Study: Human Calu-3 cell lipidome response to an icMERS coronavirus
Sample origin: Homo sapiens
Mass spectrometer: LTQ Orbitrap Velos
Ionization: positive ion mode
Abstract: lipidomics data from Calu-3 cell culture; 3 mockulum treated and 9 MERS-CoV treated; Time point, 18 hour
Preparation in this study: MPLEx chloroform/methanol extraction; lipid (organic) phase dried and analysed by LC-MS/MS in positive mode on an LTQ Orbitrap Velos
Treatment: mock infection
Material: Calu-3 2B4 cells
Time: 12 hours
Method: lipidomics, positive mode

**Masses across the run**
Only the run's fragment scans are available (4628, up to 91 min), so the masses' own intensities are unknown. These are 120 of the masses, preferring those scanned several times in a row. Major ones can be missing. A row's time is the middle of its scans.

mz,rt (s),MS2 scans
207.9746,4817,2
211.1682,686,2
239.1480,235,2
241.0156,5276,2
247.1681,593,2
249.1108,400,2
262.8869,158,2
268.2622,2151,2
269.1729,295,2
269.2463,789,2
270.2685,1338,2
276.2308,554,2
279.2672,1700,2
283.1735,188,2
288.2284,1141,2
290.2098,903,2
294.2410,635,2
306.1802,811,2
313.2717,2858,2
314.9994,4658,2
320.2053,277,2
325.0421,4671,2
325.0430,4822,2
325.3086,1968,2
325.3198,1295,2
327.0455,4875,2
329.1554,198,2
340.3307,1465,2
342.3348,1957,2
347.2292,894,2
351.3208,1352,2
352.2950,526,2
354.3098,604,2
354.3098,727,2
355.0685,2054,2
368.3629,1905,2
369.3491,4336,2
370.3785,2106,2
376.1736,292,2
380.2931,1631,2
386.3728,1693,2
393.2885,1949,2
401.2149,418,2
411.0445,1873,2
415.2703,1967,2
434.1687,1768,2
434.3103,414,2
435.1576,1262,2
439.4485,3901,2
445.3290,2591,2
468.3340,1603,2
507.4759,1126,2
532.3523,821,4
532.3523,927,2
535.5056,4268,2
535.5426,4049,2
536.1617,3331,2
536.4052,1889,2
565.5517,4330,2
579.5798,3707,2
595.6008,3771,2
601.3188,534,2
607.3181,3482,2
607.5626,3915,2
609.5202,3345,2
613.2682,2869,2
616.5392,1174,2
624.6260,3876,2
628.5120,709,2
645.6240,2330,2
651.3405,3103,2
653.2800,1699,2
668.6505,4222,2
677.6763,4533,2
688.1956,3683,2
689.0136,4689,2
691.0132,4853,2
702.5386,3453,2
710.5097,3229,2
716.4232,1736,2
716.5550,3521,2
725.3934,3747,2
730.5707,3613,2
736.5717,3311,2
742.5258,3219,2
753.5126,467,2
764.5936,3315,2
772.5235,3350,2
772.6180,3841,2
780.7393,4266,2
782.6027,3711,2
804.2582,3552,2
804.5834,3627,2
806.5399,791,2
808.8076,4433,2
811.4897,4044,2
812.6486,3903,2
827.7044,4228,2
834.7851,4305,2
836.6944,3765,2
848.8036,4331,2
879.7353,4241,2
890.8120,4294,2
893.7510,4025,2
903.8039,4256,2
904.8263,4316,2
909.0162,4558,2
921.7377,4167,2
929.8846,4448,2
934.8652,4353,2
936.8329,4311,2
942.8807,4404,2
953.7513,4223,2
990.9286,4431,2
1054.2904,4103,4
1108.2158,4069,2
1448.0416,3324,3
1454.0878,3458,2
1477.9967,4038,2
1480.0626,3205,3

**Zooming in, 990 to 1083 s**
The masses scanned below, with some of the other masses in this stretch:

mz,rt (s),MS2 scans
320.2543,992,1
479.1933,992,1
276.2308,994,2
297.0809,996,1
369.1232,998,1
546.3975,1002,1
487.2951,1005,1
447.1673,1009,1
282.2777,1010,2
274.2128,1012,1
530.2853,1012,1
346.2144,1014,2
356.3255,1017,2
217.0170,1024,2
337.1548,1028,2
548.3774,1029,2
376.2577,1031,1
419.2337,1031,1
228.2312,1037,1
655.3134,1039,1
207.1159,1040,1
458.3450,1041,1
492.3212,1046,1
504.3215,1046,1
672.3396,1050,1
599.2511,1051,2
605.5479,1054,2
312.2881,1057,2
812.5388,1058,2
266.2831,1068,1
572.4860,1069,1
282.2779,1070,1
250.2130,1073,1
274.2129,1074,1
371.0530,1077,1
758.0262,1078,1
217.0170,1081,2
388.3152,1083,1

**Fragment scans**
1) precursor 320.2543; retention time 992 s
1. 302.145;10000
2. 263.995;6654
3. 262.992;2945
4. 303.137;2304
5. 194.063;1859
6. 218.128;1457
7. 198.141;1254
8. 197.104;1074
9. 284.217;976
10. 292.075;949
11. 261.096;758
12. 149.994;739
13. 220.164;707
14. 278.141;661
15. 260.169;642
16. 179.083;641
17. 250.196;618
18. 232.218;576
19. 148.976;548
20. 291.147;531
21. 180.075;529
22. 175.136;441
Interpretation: Composition C18H35NNaO2+; not identified further. This ion alone may not settle the call.

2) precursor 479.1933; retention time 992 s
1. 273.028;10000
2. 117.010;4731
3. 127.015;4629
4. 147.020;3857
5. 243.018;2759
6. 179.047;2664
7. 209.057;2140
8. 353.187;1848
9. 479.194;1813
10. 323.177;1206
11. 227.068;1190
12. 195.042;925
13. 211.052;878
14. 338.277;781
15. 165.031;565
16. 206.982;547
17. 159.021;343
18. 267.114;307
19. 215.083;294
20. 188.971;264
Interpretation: C21H37O8P2+; most likely C21H36O8P2 as [M+H]+. No structure assigned.
Fragment ions: m/z 127.015 C2H8O4P+; m/z 147.020 C5H8O3P+; m/z 165.031 C5H10O4P+; m/z 179.047 C6H12O4P+; m/z 195.042 C6H12O5P+; m/z 206.982 C2H9O7P2+; m/z 209.057 C7H14O5P+; m/z 211.052 C10H12O3P+; m/z 243.018 C6H13O6P2+; m/z 273.028 C7H15O7P2+; m/z 323.177 C18H28O3P+; m/z 353.187 C19H30O4P+; m/z 479.194 C21H37O8P2+ (precursor)
Ranked candidates for C21H36O8P2 [M+H]+: COP(=O)(OC)OCC1(CO)COP(Oc2ccc(C(C)(C)C)cc2C(C)(C)C)OC1 (in silico), p=13%; other, p=87%

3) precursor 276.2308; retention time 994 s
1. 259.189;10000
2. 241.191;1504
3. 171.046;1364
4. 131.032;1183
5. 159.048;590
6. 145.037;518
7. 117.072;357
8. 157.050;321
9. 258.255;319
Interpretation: Composition C18H30NO+; not identified further. This scan alone may not settle the call. Some main peaks are unassigned, so the spectrum may be mixed.

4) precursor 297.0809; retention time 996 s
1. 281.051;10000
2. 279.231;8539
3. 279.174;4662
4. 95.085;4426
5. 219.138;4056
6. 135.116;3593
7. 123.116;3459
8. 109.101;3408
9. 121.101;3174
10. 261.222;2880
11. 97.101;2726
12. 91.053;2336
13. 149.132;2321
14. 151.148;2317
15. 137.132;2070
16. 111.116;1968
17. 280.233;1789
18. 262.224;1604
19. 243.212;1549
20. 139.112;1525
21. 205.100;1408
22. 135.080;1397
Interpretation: By mass alone: 139.112 C9H15O+, 121.101 C9H13+, 95.085 C7H11+. No formula scored well. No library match.

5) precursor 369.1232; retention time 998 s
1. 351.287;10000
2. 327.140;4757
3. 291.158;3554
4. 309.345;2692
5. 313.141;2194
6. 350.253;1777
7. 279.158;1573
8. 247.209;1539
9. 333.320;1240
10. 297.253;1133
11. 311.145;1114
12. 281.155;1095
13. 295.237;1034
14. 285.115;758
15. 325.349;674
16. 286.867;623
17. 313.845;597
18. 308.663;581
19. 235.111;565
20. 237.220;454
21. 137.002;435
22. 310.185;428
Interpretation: Tentative composition C21H22O4P+. This scan alone may not settle the call.

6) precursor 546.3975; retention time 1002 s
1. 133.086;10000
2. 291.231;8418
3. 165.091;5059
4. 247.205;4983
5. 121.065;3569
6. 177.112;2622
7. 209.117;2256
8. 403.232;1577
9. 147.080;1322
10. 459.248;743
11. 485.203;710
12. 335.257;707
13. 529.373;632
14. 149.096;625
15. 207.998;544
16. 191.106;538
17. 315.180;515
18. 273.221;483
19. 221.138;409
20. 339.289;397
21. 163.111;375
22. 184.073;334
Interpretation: [M+NH4]+ of C29H52O8; a weak lead is CCCCCCCCCc1ccc(OCCOCCOCCOCCOCCOCCOCCO)cc1 or something close to it.
Fragment ions: m/z 121.065 C8H9O+; m/z 147.080 C10H11O+; m/z 149.096 C10H13O+; m/z 165.091 C10H13O2+; m/z 191.106 C12H15O2+; m/z 209.117 C12H17O3+; m/z 247.205 C17H27O+; m/z 273.221 C19H29O+; m/z 291.231 C19H31O2+; m/z 315.180 C16H27O6+; m/z 403.232 C20H35O8+; m/z 529.373 C29H53O8+ loss of NH3
Ranked candidates for C29H52O8 [M+NH4]+: CCCCCCCCCc1ccc(OCCOCCOCCOCCOCCOCCOCCO)cc1, p=21%; CCCCCCC(C)(C)c1ccc(OCCOCCOCCOCCOCCOCCOCCO)cc1, p=17%; other, p=62%

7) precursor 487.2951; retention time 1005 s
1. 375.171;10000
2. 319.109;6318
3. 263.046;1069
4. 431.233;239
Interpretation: Tentatively CC(C)(C)c1cc2c(c(C(C)(C)C)c1)OP(=O)(O)Oc1c(cc(C(C)(C)C)cc1C(C)(C)C)C2 (C29H43O4P, [M+H]+).
Fragment ions: m/z 263.046 C13H12O4P+; m/z 319.109 C17H20O4P+; m/z 375.171 C21H28O4P+
Ranked candidates for C29H43O4P [M+H]+: CC(C)(C)c1cc2c(c(C(C)(C)C)c1)OP(=O)(O)Oc1c(cc(C(C)(C)C)cc1C(C)(C)C)C2, p=54%; CC(C)(C)c1ccc2c(C(C)(C)C)c1Cc1c(C(C)(C)C)ccc(c1C(C)(C)C)OP(=O)(O)O2, p=4%; COP1(=O)Oc2c(cc(C(C)(C)C)cc2C(C)(C)C)-c2cc(C(C)(C)C)cc(C(C)(C)C)c2O1, p=4%; CC(C)(C)c1cc2c(c(C(C)(C)C)c1)Cc1c(cc(C(C)(C)C)cc1C(C)(C)C)OP(=O)(O)O2, p=4%; other, p=34%

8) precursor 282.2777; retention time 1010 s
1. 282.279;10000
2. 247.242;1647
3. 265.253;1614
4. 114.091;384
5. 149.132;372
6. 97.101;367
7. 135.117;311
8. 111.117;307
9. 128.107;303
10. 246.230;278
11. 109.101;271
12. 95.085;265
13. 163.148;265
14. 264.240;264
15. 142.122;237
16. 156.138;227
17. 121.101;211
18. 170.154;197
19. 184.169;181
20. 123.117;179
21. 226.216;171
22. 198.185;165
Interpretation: A weak lead: FA 18:1 amide, C18H35NO, [M+H]+.
Fragment ions: m/z 95.085 C7H11+; m/z 97.101 C7H13+; m/z 109.101 C8H13+; m/z 111.117 C8H15+; m/z 114.091 C6H12NO+; m/z 121.101 C9H13+; m/z 123.117 C9H15+; m/z 128.107 C7H14NO+; m/z 135.117 C10H15+; m/z 142.122 C8H16NO+; m/z 149.132 C11H17+; m/z 156.138 C9H18NO+; m/z 170.154 C10H20NO+; m/z 184.169 C11H22NO+ loss of C7H14; m/z 198.185 C12H24NO+ loss of C6H12; m/z 226.216 C14H28NO+ loss of C4H8; m/z 247.242 C18H31+ loss of H2O + NH3; m/z 265.253 C18H33O+ loss of NH3; m/z 282.279 C18H36NO+ (precursor)

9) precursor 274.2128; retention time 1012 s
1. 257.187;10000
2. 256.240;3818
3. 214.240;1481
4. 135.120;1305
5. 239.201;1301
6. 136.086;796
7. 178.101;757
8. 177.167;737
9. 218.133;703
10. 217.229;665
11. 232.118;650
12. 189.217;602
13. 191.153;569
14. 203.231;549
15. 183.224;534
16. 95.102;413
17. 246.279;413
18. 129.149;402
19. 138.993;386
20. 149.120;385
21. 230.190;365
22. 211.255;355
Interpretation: A weak lead: FA 16:2 amide, C16H29NO, [M+Na]+. This ion alone may not settle the call.
Fragment ions: m/z 257.187 C16H26NaO+ loss of NH3

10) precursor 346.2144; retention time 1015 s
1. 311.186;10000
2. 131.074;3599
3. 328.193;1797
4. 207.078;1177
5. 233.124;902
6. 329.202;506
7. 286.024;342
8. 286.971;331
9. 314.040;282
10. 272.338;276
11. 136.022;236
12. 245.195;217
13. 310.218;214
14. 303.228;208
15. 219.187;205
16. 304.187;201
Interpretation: Tentative composition C24H28NO+. This scan alone may not settle the call. Some main peaks are unassigned, so the spectrum may be mixed.

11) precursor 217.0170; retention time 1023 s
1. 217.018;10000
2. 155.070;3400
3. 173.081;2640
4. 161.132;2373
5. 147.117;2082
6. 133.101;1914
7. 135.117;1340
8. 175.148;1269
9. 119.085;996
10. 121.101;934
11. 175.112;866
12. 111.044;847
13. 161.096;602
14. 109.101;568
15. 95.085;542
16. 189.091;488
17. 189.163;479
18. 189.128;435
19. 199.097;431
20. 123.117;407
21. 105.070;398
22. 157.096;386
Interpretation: By mass alone: 111.044 C6H7O2+. No formula scored well. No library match.

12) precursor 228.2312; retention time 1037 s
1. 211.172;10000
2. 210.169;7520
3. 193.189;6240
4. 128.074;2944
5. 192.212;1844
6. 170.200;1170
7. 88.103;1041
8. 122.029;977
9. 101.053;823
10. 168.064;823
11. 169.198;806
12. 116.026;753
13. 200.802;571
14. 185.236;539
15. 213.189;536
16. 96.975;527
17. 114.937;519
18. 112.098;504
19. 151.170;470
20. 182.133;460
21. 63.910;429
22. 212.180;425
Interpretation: Tentative composition C14H30NO+. This scan alone may not settle the call. Some main peaks are unassigned, so the spectrum may be mixed.

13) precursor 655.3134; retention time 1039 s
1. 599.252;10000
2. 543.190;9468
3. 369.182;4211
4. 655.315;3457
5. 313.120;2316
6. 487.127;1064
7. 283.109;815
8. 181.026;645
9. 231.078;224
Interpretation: Precursor loses C4H8 to 599.252. Candidate ion formulas, none certain: C40H44N2NaO5+, score 0.16. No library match.

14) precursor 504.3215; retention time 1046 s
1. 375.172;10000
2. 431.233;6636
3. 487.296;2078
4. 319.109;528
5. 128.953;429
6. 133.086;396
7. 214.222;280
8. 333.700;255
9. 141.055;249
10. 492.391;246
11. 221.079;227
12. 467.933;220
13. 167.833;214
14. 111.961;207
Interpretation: Tentative composition C29H47NO4P+.
Fragment ions: m/z 319.109 C17H20O4P+; m/z 375.172 C21H28O4P+; m/z 431.233 C25H36O4P+ loss of C4H11N; m/z 487.296 C29H44O4P+ loss of NH3
Ranked candidates for C29H43O4P [M+NH4]+: CC(C)(C)c1cc2c(c(C(C)(C)C)c1)OP(=O)(O)Oc1c(cc(C(C)(C)C)cc1C(C)(C)C)C2, p=47%; other, p=53%

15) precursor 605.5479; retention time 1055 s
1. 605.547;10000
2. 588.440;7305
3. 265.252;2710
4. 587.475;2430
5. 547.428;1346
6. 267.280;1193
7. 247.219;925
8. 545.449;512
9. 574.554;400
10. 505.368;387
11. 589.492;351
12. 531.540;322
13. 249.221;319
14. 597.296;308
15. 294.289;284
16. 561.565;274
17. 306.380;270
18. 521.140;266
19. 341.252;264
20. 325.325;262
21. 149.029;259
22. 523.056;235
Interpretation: Composition C39H73O4+; not identified further. This scan alone may not settle the call.

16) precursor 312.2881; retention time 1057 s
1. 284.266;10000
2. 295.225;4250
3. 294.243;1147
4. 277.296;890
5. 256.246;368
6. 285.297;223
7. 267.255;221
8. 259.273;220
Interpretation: Composition C19H38NO2+; not identified further. Some main peaks are unassigned, so the spectrum may be mixed.

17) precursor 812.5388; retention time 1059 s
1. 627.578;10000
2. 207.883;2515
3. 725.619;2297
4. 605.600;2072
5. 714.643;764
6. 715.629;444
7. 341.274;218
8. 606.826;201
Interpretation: Tentative composition C44H79NO10P+. This scan alone may not settle the call.

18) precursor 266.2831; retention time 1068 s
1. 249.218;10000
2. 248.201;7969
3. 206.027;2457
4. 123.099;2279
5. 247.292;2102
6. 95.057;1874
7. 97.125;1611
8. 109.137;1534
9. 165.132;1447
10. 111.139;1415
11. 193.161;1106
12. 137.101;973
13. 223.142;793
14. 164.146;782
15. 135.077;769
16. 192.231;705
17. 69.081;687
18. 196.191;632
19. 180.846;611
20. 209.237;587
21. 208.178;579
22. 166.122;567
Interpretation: Tentative composition C18H36N+. This scan alone may not settle the call. Some main peaks are unassigned, so the spectrum may be mixed.

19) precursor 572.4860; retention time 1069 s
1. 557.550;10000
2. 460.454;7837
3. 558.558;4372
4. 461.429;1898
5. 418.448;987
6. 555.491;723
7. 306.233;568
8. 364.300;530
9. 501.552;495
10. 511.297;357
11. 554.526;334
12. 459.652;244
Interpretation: Tentative composition C33H66NO6+. This scan alone may not settle the call.

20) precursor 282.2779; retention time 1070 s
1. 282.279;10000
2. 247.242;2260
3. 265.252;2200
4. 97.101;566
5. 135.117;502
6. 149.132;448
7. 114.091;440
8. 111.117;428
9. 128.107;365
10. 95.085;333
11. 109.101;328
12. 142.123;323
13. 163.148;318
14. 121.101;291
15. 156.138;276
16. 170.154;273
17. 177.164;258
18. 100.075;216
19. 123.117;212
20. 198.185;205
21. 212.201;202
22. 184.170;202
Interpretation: A weak lead: FA 18:1 amide, C18H35NO, [M+H]+.
Fragment ions: m/z 95.085 C7H11+; m/z 97.101 C7H13+; m/z 100.075 C5H10NO+; m/z 109.101 C8H13+; m/z 111.117 C8H15+; m/z 114.091 C6H12NO+; m/z 121.101 C9H13+; m/z 123.117 C9H15+; m/z 128.107 C7H14NO+; m/z 135.117 C10H15+; m/z 142.123 C8H16NO+; m/z 149.132 C11H17+; m/z 156.138 C9H18NO+; m/z 170.154 C10H20NO+; m/z 184.170 C11H22NO+ loss of C7H14; m/z 198.185 C12H24NO+ loss of C6H12; m/z 212.201 C13H26NO+ loss of C5H10; m/z 247.242 C18H31+ loss of H2O + NH3; m/z 265.252 C18H33O+ loss of NH3; m/z 282.279 C18H36NO+ (precursor)

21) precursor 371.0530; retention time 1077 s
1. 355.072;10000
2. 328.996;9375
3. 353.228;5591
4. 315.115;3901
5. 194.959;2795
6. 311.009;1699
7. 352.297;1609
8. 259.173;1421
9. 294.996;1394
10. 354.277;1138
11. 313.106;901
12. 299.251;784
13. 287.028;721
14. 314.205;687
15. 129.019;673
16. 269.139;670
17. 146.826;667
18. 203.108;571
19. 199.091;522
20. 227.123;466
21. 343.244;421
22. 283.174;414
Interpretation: Reads as metal adduct ion. This scan alone may not settle the call.

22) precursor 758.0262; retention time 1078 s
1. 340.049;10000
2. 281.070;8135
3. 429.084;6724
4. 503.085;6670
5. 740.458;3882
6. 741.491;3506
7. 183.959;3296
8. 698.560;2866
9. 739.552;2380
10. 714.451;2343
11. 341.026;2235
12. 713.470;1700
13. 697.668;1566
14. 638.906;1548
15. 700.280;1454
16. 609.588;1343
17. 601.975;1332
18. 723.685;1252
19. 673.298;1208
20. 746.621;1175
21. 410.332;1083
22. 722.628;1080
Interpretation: Reads as siloxane background ion. This scan alone may not settle the call.

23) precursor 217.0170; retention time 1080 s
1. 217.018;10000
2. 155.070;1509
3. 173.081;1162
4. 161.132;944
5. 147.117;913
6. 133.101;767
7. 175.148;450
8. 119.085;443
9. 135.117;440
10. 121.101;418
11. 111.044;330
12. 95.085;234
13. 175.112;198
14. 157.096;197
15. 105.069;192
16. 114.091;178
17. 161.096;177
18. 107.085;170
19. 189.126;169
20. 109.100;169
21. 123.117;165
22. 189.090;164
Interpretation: By mass alone: 111.044 C6H7O2+. No formula scored well. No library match.

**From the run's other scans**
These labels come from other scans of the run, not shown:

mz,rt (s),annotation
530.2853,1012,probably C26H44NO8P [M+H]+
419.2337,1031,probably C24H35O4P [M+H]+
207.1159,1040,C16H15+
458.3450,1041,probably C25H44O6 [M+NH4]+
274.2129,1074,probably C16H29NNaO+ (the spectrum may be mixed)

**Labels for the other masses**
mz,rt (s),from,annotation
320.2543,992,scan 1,probably C18H35NNaO2+
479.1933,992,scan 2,probably C21H36O8P2 [M+H]+
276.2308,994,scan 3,probably C18H30NO+ (the spectrum may be mixed)
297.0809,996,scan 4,no label
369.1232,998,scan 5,tentatively C21H22O4P+
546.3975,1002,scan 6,"tentatively CCCCCCCCCc1ccc(OCCOCCOCCOCCOCCOCCOCCO)cc1 or an isomer, C29H52O8 [M+NH4]+, usually a lab contaminant"
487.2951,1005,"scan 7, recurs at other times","tentatively CC(C)(C)c1cc2c(c(C(C)(C)C)c1)OP(=O)(O)Oc1c(cc(C(C)(C)C)cc1C(C)(C)C)C2, C29H43O4P [M+H]+, usually a lab contaminant (perhaps background, or a peak's tail)"
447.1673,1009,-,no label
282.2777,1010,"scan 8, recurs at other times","tentatively FA 18:1 amide, C18H35NO [M+H]+, usually a lab contaminant (perhaps background, or a peak's tail)"
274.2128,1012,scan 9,"tentatively FA 16:2 amide, C16H29NO [M+Na]+, usually a lab contaminant"
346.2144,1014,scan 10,tentatively C24H28NO+ (the spectrum may be mixed)
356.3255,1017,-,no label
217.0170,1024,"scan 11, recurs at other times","no label (perhaps background, or a peak's tail)"
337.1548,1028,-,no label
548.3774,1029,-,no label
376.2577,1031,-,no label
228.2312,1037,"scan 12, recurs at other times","tentatively C14H30NO+ (the spectrum may be mixed) (perhaps background, or a peak's tail)"
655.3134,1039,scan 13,no label
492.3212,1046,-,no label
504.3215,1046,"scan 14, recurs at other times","tentatively C29H47NO4P+ (perhaps background, or a peak's tail)"
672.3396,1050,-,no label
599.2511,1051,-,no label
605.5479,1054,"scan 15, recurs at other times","probably C39H73O4+ (perhaps background, or a peak's tail)"
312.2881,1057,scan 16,probably C19H38NO2+ (the spectrum may be mixed)
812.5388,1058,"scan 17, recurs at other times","tentatively C44H79NO10P+ (perhaps background, or a peak's tail)"
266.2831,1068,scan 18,tentatively C18H36N+ (the spectrum may be mixed)
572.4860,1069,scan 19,tentatively C33H66NO6+
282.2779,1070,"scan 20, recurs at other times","tentatively FA 18:1 amide, C18H35NO [M+H]+, usually a lab contaminant (perhaps background, or a peak's tail)"
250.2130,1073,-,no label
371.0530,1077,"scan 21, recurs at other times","probably a metal adduct ion (perhaps background, or a peak's tail)"
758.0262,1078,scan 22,probably a siloxane background ion
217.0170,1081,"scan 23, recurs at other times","no label (perhaps background, or a peak's tail)"
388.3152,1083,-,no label